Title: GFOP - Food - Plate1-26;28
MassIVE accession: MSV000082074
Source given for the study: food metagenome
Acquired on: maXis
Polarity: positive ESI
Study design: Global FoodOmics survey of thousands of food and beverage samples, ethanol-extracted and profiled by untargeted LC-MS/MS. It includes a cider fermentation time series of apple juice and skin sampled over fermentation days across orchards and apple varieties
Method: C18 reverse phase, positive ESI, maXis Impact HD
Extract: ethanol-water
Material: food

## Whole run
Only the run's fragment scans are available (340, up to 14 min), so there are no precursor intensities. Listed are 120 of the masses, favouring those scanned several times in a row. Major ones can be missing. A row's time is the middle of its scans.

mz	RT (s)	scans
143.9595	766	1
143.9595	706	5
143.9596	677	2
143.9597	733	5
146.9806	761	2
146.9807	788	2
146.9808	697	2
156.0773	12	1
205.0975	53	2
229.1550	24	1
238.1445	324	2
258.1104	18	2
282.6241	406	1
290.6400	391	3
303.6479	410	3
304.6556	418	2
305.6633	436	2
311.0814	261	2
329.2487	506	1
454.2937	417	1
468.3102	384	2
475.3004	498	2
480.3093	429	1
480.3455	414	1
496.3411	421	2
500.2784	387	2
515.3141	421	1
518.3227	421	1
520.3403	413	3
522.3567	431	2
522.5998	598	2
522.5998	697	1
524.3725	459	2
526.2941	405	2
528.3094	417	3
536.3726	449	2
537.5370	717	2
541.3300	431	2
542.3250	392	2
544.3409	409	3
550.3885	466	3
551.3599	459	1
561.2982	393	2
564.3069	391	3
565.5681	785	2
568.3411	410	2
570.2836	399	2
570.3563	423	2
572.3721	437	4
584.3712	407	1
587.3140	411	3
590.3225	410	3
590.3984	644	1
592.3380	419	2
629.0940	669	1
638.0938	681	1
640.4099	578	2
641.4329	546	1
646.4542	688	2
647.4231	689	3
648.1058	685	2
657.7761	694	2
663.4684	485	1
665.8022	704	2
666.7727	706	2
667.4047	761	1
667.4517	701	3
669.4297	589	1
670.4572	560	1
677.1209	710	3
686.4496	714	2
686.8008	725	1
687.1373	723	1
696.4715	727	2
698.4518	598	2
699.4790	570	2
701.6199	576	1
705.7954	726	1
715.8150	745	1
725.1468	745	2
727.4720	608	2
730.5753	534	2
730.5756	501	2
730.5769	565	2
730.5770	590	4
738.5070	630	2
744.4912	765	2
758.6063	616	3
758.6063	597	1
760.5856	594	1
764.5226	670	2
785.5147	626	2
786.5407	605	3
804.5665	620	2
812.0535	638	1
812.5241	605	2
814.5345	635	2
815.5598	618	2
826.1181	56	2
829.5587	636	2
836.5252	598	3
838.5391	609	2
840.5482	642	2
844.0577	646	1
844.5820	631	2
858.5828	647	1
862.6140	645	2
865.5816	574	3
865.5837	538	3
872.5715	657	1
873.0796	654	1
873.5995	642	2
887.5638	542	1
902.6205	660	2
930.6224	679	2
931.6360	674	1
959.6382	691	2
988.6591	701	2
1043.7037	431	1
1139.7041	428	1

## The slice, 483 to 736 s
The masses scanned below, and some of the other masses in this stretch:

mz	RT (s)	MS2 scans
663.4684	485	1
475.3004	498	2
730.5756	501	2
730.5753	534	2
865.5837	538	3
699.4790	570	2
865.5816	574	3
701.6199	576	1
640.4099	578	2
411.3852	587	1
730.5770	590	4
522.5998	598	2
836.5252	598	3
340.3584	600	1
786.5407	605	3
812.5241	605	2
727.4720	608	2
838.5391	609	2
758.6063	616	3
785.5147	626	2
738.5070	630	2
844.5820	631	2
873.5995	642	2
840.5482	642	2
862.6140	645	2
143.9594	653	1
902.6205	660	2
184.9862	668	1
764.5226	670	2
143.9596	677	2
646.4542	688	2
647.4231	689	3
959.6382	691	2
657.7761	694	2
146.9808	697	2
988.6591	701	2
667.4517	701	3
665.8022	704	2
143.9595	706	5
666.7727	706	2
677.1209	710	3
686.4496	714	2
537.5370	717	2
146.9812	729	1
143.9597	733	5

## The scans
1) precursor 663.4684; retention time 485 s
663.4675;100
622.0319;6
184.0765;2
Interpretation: Best ion formula, uncertain: C33H68NaO11+. This ion alone may not settle the call.

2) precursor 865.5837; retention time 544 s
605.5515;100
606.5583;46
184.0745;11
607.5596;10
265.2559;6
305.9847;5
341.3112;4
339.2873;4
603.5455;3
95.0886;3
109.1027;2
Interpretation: Composition C45H86O13P+; not identified further. This ion alone may not settle the call.

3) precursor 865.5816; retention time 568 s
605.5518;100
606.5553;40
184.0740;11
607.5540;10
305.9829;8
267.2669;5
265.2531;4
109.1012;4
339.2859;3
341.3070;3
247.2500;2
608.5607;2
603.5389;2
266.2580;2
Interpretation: Best ion formula, uncertain: C45H86O13P+. This ion alone may not settle the call.

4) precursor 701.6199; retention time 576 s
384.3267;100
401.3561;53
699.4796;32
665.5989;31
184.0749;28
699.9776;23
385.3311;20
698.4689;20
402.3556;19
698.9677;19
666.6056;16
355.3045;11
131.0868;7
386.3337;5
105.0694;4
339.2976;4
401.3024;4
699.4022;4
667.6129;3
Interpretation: Best ion formula, uncertain: C44H81N2O4+. This scan alone may not settle the call.

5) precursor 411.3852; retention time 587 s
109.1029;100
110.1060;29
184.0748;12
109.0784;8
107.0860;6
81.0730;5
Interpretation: C26H51O3+; most likely C26H50O3 as [M+H]+. No structure assigned. This scan alone may not settle the call.
Peak assignments: 109.1029 C8H13+; 107.0860 C8H11+

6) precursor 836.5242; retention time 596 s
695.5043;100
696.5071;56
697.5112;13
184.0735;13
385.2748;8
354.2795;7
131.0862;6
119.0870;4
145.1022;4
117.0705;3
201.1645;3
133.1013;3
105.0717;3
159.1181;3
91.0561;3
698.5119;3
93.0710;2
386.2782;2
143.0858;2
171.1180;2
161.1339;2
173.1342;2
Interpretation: Composition C49H75NO8P+; not identified further.

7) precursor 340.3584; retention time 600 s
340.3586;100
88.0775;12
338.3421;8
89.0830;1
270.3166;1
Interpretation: Composition C22H46NO+; not identified further. This scan alone may not settle the call.

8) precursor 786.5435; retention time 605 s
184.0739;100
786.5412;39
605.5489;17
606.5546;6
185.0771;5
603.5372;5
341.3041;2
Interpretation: Best ion formula, uncertain: C46H77NO7P+. This scan alone may not settle the call.
Peak assignments: 786.5412 C46H77NO7P+ (precursor); 603.5372 C39H71O4+

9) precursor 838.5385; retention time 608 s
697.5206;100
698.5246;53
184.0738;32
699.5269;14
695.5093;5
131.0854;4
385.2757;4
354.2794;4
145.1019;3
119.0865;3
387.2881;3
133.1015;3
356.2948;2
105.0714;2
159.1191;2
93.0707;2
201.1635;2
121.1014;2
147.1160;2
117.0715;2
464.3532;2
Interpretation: Composition C49H77NO8P+; not identified further.

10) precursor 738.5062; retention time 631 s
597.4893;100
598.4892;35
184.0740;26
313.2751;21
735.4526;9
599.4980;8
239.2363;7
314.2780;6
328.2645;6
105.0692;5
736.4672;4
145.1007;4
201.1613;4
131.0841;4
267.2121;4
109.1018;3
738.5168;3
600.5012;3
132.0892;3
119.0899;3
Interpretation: Composition C41H73NO8P+; not identified further.

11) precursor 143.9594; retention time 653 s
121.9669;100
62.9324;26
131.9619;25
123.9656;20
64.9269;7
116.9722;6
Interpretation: Reads as inorganic or metal-containing ion.

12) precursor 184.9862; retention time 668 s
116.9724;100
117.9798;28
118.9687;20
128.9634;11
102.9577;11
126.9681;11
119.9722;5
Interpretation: Reads as inorganic or metal-containing ion.

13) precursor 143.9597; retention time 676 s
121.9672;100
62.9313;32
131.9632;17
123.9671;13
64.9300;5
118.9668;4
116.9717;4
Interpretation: Reads as inorganic or metal-containing ion.

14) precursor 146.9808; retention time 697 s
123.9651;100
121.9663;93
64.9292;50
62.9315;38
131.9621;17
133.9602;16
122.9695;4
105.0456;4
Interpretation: Reads as inorganic or metal-containing ion.

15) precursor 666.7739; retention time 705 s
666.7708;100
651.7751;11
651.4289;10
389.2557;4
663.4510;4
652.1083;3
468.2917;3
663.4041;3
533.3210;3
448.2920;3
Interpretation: Reads as inorganic or metal-containing ion. This scan alone may not settle the call.

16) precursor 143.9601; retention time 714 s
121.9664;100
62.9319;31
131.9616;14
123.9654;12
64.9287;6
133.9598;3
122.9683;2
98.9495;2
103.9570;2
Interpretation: Reads as inorganic or metal-containing ion.

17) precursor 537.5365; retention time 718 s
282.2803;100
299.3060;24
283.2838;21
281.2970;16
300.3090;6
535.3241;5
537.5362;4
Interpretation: [M+H]+ of C34H68N2O2; a weak lead is N-[2-(hexadecanoylamino)ethyl]hexadecanamide, CCCCCCCCCCCCCCCC(=O)NCCNC(=O)CCCCCCCCCCCCCCC or something close to it. Likely class: Fatty Acyls. This scan alone may not settle the call.
Peak assignments: 537.5362 C34H69N2O2+ (precursor); 282.2803 C18H36NO+; 281.2970 C18H37N2+

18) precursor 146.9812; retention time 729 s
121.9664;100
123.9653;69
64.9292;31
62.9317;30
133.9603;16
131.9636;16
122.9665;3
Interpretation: Reads as inorganic or metal-containing ion.

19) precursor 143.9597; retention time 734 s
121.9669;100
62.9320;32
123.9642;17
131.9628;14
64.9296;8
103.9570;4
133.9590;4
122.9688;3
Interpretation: Reads as inorganic or metal-containing ion.

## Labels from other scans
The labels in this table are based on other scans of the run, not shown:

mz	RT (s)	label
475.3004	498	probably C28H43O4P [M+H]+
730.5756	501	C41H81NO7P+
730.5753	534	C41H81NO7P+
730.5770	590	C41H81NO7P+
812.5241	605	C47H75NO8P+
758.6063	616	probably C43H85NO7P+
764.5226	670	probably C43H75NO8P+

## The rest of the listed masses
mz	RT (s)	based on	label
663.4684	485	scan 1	tentatively C33H68NaO11+
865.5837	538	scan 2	probably C45H86O13P+
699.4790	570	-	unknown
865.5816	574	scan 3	tentatively C45H86O13P+
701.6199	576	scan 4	tentatively C44H81N2O4+
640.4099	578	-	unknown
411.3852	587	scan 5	probably C26H50O3 [M+H]+
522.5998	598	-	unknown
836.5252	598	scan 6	probably C49H75NO8P+
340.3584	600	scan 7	probably C22H46NO+
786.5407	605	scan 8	tentatively C46H77NO7P+
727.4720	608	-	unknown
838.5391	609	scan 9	probably C49H77NO8P+
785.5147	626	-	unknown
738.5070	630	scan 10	probably C41H73NO8P+
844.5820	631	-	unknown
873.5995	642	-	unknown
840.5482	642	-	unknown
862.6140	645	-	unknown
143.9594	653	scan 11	probably an inorganic or metal-containing ion
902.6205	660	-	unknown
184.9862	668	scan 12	probably an inorganic or metal-containing ion
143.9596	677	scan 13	probably an inorganic or metal-containing ion
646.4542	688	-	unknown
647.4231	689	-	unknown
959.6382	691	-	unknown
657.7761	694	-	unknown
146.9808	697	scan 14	probably an inorganic or metal-containing ion
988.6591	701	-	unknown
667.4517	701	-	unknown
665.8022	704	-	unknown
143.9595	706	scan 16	probably an inorganic or metal-containing ion
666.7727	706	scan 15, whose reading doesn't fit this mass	unknown
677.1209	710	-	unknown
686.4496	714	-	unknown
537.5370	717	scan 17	tentatively N-[2-(hexadecanoylamino)ethyl]hexadecanamide or an isomer, C34H68N2O2 [M+H]+, usually a lab contaminant
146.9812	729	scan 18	probably an inorganic or metal-containing ion
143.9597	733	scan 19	probably an inorganic or metal-containing ion